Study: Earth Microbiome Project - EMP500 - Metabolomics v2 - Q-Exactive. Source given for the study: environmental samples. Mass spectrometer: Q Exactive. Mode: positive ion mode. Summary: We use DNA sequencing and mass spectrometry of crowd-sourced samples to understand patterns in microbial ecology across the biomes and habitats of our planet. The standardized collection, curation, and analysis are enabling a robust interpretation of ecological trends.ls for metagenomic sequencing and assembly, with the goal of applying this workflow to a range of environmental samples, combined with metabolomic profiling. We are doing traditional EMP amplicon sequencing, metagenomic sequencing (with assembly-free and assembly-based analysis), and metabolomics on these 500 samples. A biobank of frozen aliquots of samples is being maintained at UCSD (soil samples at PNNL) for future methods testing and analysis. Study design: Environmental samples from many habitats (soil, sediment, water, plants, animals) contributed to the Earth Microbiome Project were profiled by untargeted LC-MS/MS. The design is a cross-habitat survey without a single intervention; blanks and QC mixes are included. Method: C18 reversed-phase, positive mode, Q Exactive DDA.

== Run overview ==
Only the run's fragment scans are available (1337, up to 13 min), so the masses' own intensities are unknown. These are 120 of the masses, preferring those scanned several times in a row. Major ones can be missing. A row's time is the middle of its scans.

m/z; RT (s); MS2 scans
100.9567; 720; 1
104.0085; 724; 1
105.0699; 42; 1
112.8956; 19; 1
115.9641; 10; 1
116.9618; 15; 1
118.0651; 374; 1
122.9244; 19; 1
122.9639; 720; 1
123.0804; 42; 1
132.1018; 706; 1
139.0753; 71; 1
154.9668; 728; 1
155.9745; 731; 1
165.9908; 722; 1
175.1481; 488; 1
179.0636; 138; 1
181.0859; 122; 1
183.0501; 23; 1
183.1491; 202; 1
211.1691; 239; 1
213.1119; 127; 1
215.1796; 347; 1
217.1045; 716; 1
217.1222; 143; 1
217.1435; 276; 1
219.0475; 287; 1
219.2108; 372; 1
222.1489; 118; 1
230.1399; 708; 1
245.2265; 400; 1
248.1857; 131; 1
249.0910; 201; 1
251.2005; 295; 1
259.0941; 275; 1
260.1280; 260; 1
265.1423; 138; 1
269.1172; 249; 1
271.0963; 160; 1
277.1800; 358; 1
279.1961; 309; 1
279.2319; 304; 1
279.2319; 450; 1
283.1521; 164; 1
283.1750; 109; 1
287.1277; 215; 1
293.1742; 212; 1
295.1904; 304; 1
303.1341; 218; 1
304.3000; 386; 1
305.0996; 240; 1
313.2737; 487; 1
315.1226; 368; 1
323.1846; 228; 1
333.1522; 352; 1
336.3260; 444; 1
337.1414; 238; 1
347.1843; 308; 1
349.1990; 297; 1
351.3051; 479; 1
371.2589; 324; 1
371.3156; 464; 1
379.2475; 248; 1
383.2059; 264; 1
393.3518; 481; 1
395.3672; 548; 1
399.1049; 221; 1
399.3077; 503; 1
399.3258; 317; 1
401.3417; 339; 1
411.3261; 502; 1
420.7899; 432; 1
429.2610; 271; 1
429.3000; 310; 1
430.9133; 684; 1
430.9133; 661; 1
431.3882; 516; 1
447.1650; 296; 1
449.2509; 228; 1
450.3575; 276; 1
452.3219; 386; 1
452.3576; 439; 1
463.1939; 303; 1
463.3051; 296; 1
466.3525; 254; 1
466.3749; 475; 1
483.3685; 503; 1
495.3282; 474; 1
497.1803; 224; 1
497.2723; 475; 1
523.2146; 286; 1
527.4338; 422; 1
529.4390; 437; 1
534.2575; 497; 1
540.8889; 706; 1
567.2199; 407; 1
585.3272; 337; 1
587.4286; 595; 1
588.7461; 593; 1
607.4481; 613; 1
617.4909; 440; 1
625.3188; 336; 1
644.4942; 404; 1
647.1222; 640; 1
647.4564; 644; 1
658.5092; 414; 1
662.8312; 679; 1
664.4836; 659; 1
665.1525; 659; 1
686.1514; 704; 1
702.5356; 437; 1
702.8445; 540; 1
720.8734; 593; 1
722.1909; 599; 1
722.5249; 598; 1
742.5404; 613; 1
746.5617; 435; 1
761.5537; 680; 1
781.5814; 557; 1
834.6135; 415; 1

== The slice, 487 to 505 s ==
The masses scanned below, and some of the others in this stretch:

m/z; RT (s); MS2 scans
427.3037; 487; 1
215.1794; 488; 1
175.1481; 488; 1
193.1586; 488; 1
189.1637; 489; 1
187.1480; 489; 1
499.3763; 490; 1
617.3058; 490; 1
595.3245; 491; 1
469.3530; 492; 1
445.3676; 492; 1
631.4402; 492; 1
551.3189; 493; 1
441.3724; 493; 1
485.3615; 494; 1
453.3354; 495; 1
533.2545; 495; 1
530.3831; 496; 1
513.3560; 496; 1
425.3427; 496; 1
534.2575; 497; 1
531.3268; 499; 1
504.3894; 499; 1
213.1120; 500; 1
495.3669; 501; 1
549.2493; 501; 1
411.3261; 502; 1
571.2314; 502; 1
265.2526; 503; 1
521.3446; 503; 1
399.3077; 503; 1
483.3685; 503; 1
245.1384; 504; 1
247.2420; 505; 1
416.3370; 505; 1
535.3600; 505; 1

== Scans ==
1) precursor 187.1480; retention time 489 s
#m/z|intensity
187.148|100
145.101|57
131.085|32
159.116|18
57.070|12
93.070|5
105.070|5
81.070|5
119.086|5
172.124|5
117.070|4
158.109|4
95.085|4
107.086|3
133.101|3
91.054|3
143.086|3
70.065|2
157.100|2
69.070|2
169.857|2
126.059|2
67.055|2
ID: Ion formula C14H19+; adduct and structure open. (p = 1.00).
Assigned peaks: 57.070: C4H9+; 81.070: C6H9+; 91.054: C7H7+ loss of C7H12; 93.070: C7H9+ loss of C7H10; 95.085: C7H11+ loss of C7H8; 105.070: C8H9+ loss of C6H10; 107.086: C8H11+ loss of C6H8; 117.070: C9H9+ loss of C5H10; 119.086: C9H11+ loss of C5H8; 131.085: C10H11+ loss of C4H8; 133.101: C10H13+ loss of C4H6; 143.086: C11H11+ loss of C3H8; 145.101: C11H13+ loss of C3H6; 159.116: C12H15+ loss of C2H4; 187.148: C14H19+ (precursor)

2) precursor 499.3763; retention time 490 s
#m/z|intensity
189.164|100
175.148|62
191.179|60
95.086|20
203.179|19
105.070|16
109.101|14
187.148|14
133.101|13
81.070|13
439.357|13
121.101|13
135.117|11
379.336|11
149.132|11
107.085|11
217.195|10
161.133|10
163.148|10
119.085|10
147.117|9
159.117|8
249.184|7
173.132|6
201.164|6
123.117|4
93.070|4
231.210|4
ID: Ion formula C32H51O4+; adduct and structure open. (p = 1.00).
Assigned peaks: 81.070: C6H9+; 93.070: C7H9+; 95.086: C7H11+; 105.070: C8H9+; 107.085: C8H11+; 109.101: C8H13+; 119.085: C9H11+; 121.101: C9H13+; 123.117: C9H15+; 133.101: C10H13+; 135.117: C10H15+; 147.117: C11H15+; 149.132: C11H17+; 159.117: C12H15+; 161.133: C12H17+; 163.148: C12H19+; 173.132: C13H17+; 175.148: C13H19+; 187.148: C14H19+; 189.164: C14H21+; 191.179: C14H23+; 201.164: C15H21+; 203.179: C15H23+; 217.195: C16H25+; 249.184: C16H25O2+; 379.336: C28H43+; 439.357: C30H47O2+ loss of C2H4O2

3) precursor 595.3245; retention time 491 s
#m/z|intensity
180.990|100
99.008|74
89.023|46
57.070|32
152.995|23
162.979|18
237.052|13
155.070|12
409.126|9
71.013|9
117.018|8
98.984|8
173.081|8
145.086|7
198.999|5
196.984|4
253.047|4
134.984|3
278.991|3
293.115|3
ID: Best ion formula, uncertain: C28H52O11P+. (p = 0.65).
Assigned peaks: 57.070: C4H9+; 71.013: C3H3O2+; 89.023: C3H5O3+; 98.984: H4O4P+; 99.008: C4H3O3+; 117.018: C4H5O4+; 145.086: C7H13O3+; 152.995: C3H6O5P+; 155.070: C8H11O3+; 162.979: C4H4O5P+; 173.081: C8H13O4+; 180.990: C4H6O6P+; 196.984: C4H6O7P+; 198.999: C4H8O7P+; 237.052: C8H14O6P+; 253.047: C8H14O7P+; 409.126: C16H26O10P+

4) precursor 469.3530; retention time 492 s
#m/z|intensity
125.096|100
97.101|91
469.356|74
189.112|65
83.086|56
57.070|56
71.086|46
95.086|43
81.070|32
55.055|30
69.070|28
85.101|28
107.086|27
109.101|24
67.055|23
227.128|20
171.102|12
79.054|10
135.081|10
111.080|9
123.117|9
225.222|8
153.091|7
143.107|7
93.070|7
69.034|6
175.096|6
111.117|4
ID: Candidate ion formulas, none certain: C27H49O6+ 0.76. The first would be C27H48O6 as [M+H]+. Under C27H49O6+: assigned product ions: 227.128 C12H19O4+, 225.222 C15H29O+, 189.112 C9H17O4+, 175.096 C8H15O4+, 171.102 C9H15O3+, 153.091 C9H13O2+, 143.107 C8H15O2+, 135.081 C9H11O+, 125.096 C8H13O+, 123.117 C9H15+, 111.080 C7H11O+, 109.101 C8H13+, 107.086 C8H11+, 97.101 C7H13+, 95.086 C7H11+, 93.070 C7H9+, 85.101 C6H13+, 83.086 C6H11+, 81.070 C6H9+, 79.054 C6H7+, 71.086 C5H11+, 69.070 C5H9+, 69.034 C4H5O+, 67.055 C5H7+, 57.070 C4H9+, 55.055 C4H7+. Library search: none.

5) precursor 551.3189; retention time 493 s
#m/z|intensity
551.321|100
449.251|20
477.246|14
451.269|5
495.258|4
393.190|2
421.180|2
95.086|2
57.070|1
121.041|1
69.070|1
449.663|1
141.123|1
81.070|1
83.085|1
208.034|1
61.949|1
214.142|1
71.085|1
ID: Likely formula C28H48O9 ([M+Na]+, ion C28H48NaO9+). Another ion of the same compound would help confirm this. (p = 0.74).
Assigned peaks: 57.070: C4H9+; 69.070: C5H9+; 71.085: C5H11+; 81.070: C6H9+; 83.085: C6H11+; 95.086: C7H11+; 393.190: C19H30NaO7+; 449.251: C23H38NaO7+; 451.269: C25H39O7+; 477.246: C24H38NaO8+ loss of C4H10O; 551.321: C28H48NaO9+ (precursor)

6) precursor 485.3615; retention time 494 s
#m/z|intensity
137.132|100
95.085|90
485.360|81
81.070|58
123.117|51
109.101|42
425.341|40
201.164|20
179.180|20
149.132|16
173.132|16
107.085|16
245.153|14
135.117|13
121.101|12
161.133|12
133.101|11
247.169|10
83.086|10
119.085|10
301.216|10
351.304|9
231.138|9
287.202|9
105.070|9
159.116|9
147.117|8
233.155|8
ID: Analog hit: Betulinic Acid | C=C(C)C1CCC2(C(=O)O)CCC3(C)C(CCC4C5(C)CCC(O)C(C)(C)C5CCC43C)C12 | [M+H-H2O]+ | delta +46.0055 | +CH2O2. That gives C31H49O4+. The formula is firmer than the structure.
Assigned peaks: 81.070: C6H9+; 83.086: C6H11+; 95.085: C7H11+; 105.070: C8H9+; 107.085: C8H11+; 109.101: C8H13+; 119.085: C9H11+; 121.101: C9H13+; 123.117: C9H15+; 133.101: C10H13+; 135.117: C10H15+; 137.132: C10H17+; 147.117: C11H15+; 149.132: C11H17+; 159.116: C12H15+; 161.133: C12H17+; 173.132: C13H17+; 179.180: C13H23+; 201.164: C15H21+; 231.138: C15H19O2+; 245.153: C16H21O2+; 247.169: C16H23O2+; 301.216: C20H29O2+; 485.360: C31H49O4+ (precursor)

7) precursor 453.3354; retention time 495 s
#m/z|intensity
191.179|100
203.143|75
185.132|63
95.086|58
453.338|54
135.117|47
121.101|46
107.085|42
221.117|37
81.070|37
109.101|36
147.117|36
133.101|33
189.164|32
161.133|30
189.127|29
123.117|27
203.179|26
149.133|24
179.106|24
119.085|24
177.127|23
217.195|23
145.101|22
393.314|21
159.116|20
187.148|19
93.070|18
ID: Level 3: related to the [M+H-H2O]+ ion of Ursolic acid, CC1CCC2(C(=O)O)CCC3(C)C(=CCC4C5(C)CCC(O)C(C)(C)C5CCC43C)C2C1C, with +O -H2 (+13.9793 Da). Ion formula C30H45O3+. The link is tentative.
Assigned peaks: 81.070: C6H9+; 93.070: C7H9+; 95.086: C7H11+; 107.085: C8H11+; 109.101: C8H13+; 119.085: C9H11+; 121.101: C9H13+; 123.117: C9H15+; 133.101: C10H13+; 135.117: C10H15+; 145.101: C11H13+; 147.117: C11H15+; 149.133: C11H17+; 159.116: C12H15+; 161.133: C12H17+; 177.127: C12H17O+; 187.148: C14H19+; 189.127: C13H17O+; 189.164: C14H21+; 191.179: C14H23+; 203.143: C14H19O+; 203.179: C15H23+; 217.195: C16H25+; 453.338: C30H45O3+ (precursor)

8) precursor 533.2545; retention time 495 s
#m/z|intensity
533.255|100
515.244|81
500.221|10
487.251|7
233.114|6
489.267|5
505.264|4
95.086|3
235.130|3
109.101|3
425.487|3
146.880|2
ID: Likely formula C33H32N4O3 ([M+H]+, ion C33H33N4O3+). (p = 0.78).
Assigned peaks: 95.086: C7H11+; 500.221: C32H28N4O2+•; 515.244: C33H31N4O2+ loss of H2O; 533.255: C33H33N4O3+ (precursor)

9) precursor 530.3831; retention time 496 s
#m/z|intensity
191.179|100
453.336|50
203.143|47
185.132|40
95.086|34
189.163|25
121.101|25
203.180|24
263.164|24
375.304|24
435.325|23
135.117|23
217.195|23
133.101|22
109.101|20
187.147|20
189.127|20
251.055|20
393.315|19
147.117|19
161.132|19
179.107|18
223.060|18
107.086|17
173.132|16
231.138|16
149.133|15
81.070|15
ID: Likely formula C32H48O5 ([M+NH4]+, ion C32H52NO5+). (p = 0.97).
Assigned peaks: 81.070: C6H9+; 95.086: C7H11+; 107.086: C8H11+; 109.101: C8H13+; 121.101: C9H13+; 133.101: C10H13+; 135.117: C10H15+; 147.117: C11H15+; 149.133: C11H17+; 161.132: C12H17+; 173.132: C13H17+; 179.107: C11H15O2+; 185.132: C14H17+; 187.147: C14H19+; 189.127: C13H17O+; 189.163: C14H21+; 191.179: C14H23+; 203.143: C14H19O+; 203.180: C15H23+; 217.195: C16H25+; 223.060: C11H11O5+; 231.138: C15H19O2+; 263.164: C16H23O3+; 393.315: C28H41O+; 435.325: C30H43O2+; 453.336: C30H45O3+ loss of C2H7NO2

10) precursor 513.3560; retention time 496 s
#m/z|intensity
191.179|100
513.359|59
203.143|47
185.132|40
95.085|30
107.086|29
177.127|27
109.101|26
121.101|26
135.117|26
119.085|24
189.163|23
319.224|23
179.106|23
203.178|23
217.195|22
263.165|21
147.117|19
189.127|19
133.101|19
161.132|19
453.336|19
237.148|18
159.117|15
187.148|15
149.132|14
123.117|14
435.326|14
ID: Comes out with scan 9, and together they fit one molecule, C32H48O5, as [M+NH4]+ there and [M+H]+ here. The ion is then C32H49O5+.
Assigned peaks: 95.085: C7H11+; 107.086: C8H11+; 109.101: C8H13+; 119.085: C9H11+; 121.101: C9H13+; 123.117: C9H15+; 133.101: C10H13+; 135.117: C10H15+; 147.117: C11H15+; 149.132: C11H17+; 159.117: C12H15+; 161.132: C12H17+; 177.127: C12H17O+; 179.106: C11H15O2+; 185.132: C14H17+; 187.148: C14H19+; 189.127: C13H17O+; 189.163: C14H21+; 191.179: C14H23+; 203.143: C14H19O+; 203.178: C15H23+; 217.195: C16H25+; 237.148: C14H21O3+; 263.165: C16H23O3+; 435.326: C30H43O2+ loss of C2H6O3; 453.336: C30H45O3+ loss of C2H4O2; 513.359: C32H49O5+ (precursor)

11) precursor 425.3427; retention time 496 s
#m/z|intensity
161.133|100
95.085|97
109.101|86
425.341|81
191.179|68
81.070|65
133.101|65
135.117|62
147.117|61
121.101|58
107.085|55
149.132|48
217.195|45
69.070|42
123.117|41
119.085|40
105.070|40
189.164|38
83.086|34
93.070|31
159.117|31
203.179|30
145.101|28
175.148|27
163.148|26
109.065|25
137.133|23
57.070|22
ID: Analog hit: Katonic acid methyl ester | COC(=O)C1(C)CCC2(C)CCC3(C)C(=CCC4C5(C)CCC(O)C(C)(C)C5CCC43C)C2C1 | [M+H-H2O]+ | delta -28.0313 | -C2H4. That gives C29H45O2+. Treat the relationship as a lead only.
Assigned peaks: 57.070: C4H9+; 69.070: C5H9+; 81.070: C6H9+; 83.086: C6H11+; 93.070: C7H9+; 95.085: C7H11+; 105.070: C8H9+; 107.085: C8H11+; 109.101: C8H13+; 119.085: C9H11+; 121.101: C9H13+; 123.117: C9H15+; 133.101: C10H13+; 135.117: C10H15+; 137.133: C10H17+; 145.101: C11H13+; 147.117: C11H15+; 149.132: C11H17+; 159.117: C12H15+; 161.133: C12H17+; 163.148: C12H19+; 175.148: C13H19+; 189.164: C14H21+; 191.179: C14H23+; 203.179: C15H23+; 217.195: C16H25+; 425.341: C29H45O2+ (precursor)

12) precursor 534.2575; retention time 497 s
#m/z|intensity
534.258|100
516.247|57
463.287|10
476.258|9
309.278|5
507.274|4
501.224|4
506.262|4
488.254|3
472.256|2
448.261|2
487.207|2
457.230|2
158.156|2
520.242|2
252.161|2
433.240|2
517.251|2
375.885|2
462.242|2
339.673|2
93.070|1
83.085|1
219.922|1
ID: Best ion formula, uncertain: C33H33N4O3+. The selected precursor is its M+1 isotope peak.

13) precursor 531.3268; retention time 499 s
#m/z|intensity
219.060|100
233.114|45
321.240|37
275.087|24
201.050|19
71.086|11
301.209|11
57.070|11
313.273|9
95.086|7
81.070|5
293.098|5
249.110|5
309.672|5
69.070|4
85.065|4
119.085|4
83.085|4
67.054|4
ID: Low-mass fragments fit 95.086 C7H11+, 71.086 C5H11+, 57.070 C4H9+. No confident formula. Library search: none.

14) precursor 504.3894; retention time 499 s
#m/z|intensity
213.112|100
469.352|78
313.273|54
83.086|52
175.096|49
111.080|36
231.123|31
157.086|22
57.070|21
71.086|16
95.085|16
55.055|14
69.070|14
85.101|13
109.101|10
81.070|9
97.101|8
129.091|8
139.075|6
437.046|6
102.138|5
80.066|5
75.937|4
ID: Likely formula C27H50O7 ([M+NH4]+, ion C27H54NO7+). (p = 0.99).
Assigned peaks: 55.055: C4H7+; 57.070: C4H9+; 69.070: C5H9+; 71.086: C5H11+; 81.070: C6H9+; 83.086: C6H11+; 85.101: C6H13+; 95.085: C7H11+; 97.101: C7H13+; 109.101: C8H13+; 111.080: C7H11O+; 129.091: C7H13O2+; 139.075: C8H11O2+; 157.086: C8H13O3+; 175.096: C8H15O4+; 213.112: C11H17O4+; 231.123: C11H19O5+; 313.273: C19H37O3+; 469.352: C27H49O6+ loss of H2O + NH3

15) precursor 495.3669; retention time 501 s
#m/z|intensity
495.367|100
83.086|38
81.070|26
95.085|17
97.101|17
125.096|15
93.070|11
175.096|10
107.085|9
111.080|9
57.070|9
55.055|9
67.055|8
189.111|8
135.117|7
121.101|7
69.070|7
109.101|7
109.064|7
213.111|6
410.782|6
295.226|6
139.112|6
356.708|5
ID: Low-mass fragments fit 139.112 C9H15O+, 135.117 C10H15+, 125.096 C8H13O+, 121.101 C9H13+, 111.080 C7H11O+, 109.101 C8H13+, 109.064 C7H9O+, 107.085 C8H11+, 97.101 C7H13+, 95.085 C7H11+, 93.070 C7H9+, 83.086 C6H11+, 81.070 C6H9+, 69.070 C5H9+, 67.055 C5H7+, 55.055 C4H7+. Candidate ion formulas, none certain: C29H51O6+ 0.38. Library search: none.

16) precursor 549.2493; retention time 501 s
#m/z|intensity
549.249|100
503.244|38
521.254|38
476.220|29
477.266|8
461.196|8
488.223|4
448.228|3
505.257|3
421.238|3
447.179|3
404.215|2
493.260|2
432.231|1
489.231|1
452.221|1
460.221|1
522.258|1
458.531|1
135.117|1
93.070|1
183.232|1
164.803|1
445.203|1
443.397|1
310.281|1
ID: Likely formula C33H32N4O4 ([M+H]+, ion C33H33N4O4+). (p = 0.85). Likely class: Tetrapyrroles and derivatives. A better scan would help confirm this.
Assigned peaks: 448.228: C31H30NO2+; 476.220: C30H28N4O2+•; 477.266: C31H33N4O+ loss of C2O3; 503.244: C32H31N4O2+ loss of CH2O2; 521.254: C32H33N4O3+ loss of CO; 549.249: C33H33N4O4+ (precursor)
Structure candidates for C33H32N4O4 [M+H]+, most likely first: C=Cc1c(C)c2cc3nc4c5c6nc(cc7[nH]c(cc1[nH]2)c(C)c7CC)C(C)=C6C(=O)OC5(O)C(=O)CCC4C3C 0.29; C=CC1=C(C)c2cc3[nH]c(c4c5[nH]c(cc6nc(cc1n2)C(C)=C6CC)c(C)c5C(=O)OC4=O)C(CCC=O)C3C (in silico) 0.03; something else 0.68

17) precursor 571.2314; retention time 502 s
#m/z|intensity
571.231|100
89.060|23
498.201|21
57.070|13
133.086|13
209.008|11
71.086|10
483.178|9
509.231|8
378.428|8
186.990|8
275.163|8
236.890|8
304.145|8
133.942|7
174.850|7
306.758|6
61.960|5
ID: Appears at about the same time as scan 16, and the two masses fit one molecule, C33H32N4O4, as [M+H]+ there and [M+Na]+ here. That would make the ion C33H32N4NaO4+.
Assigned peaks: 57.070: C4H9+; 71.086: C5H11+; 304.145: C19H18N3O+; 483.178: C29H24N4NaO2+ loss of C4H8O2; 498.201: C30H27N4NaO2+•; 509.231: C32H30N4NaO+ loss of CH2O3; 571.231: C33H32N4NaO4+ (precursor)

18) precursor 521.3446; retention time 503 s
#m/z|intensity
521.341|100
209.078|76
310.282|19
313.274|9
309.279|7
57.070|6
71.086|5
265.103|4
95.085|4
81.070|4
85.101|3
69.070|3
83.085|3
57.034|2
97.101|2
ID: Low-mass fragments fit 71.086 C5H11+, 57.070 C4H9+. No confident formula. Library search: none.

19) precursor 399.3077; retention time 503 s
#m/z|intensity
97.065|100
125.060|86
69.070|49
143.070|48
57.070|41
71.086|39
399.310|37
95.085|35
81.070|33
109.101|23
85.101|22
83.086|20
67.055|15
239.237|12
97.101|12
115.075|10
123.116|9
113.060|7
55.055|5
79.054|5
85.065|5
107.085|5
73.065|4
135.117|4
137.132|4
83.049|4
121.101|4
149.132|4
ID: Best ion formula, uncertain: C23H43O5+. (p = 0.74).
Assigned peaks: 55.055: C4H7+; 57.070: C4H9+; 67.055: C5H7+; 69.070: C5H9+; 71.086: C5H11+; 73.065: C4H9O+; 79.054: C6H7+; 81.070: C6H9+; 83.086: C6H11+; 85.065: C5H9O+; 85.101: C6H13+; 95.085: C7H11+; 97.065: C6H9O+; 97.101: C7H13+; 107.085: C8H11+; 109.101: C8H13+; 113.060: C6H9O2+; 115.075: C6H11O2+; 123.116: C9H15+; 125.060: C7H9O2+; 135.117: C10H15+; 137.132: C10H17+; 143.070: C7H11O3+; 239.237: C16H31O+; 399.310: C23H43O5+ (precursor)

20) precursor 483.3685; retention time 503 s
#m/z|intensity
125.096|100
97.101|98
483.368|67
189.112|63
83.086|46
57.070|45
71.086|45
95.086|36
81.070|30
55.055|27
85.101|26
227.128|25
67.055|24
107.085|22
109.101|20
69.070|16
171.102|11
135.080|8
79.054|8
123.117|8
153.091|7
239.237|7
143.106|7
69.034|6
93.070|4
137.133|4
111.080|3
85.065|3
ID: Best ion formula, uncertain: C28H51O6+. Another ion of the same compound would help confirm this. (p = 0.61).
Assigned peaks: 55.055: C4H7+; 57.070: C4H9+; 67.055: C5H7+; 69.034: C4H5O+; 69.070: C5H9+; 71.086: C5H11+; 79.054: C6H7+; 81.070: C6H9+; 83.086: C6H11+; 85.101: C6H13+; 93.070: C7H9+; 95.086: C7H11+; 97.101: C7H13+; 107.085: C8H11+; 109.101: C8H13+; 123.117: C9H15+; 125.096: C8H13O+; 135.080: C9H11O+; 143.106: C8H15O2+; 153.091: C9H13O2+; 171.102: C9H15O3+; 189.112: C9H17O4+; 227.128: C12H19O4+; 239.237: C16H31O+; 483.368: C28H51O6+ (precursor)

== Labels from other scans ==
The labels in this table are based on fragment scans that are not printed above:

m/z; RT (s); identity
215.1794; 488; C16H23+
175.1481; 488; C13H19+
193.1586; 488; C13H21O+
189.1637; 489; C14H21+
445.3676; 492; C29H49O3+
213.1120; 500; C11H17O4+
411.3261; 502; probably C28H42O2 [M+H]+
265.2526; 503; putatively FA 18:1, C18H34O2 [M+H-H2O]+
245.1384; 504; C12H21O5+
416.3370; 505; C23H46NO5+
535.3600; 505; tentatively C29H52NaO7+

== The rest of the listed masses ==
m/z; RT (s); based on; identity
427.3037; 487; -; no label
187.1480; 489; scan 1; C14H19+
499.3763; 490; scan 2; C32H51O4+
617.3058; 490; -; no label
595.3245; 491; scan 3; tentatively C28H52O11P+
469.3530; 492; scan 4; no label
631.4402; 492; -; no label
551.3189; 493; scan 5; probably C28H48O9 [M+Na]+
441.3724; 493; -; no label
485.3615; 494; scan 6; C31H49O4+
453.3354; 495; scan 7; C30H45O3+
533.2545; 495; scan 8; probably C33H32N4O3 [M+H]+
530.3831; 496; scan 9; probably C32H48O5 [M+NH4]+
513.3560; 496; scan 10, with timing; probably [M+H]+ of the molecule that gives 530.3831 (C32H48O5)
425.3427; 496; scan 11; C29H45O2+
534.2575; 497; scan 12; perhaps an isotope peak of C33H33N4O3+
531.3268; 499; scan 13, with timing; probably [M+2Na-H]+ of the molecule that gives 504.3894 (C27H50O7)
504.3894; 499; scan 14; probably C27H50O7 [M+NH4]+
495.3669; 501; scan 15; no label
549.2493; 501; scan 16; probably C33H32N4O4 [M+H]+
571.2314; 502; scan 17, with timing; probably [M+Na]+ of the molecule that gives 549.2493 (C33H32N4O4)
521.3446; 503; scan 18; no label
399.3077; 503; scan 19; tentatively C23H43O5+
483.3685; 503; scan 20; tentatively C28H51O6+
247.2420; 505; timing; probably [M+H-2H2O]+ of the molecule that gives 265.2526 (putatively FA 18:1)

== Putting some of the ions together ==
- At 496 s, 2 masses probably come from one molecule, C32H48O5: 530.3831 [M+NH4]+ and 513.3560 [M+H]+.
- At 499 s, 2 masses probably come from one molecule, C27H50O7: 504.3894 [M+NH4]+ and 531.3268 [M+2Na-H]+.
- At 501 s, 2 masses probably come from one molecule, C33H32N4O4: 549.2493 [M+H]+ and 571.2314 [M+Na]+.
- At 503 s, 2 masses probably come from one molecule, putatively FA 18:1 (C18H34O2): 265.2526 [M+H-H2O]+ and 247.2420 [M+H-2H2O]+.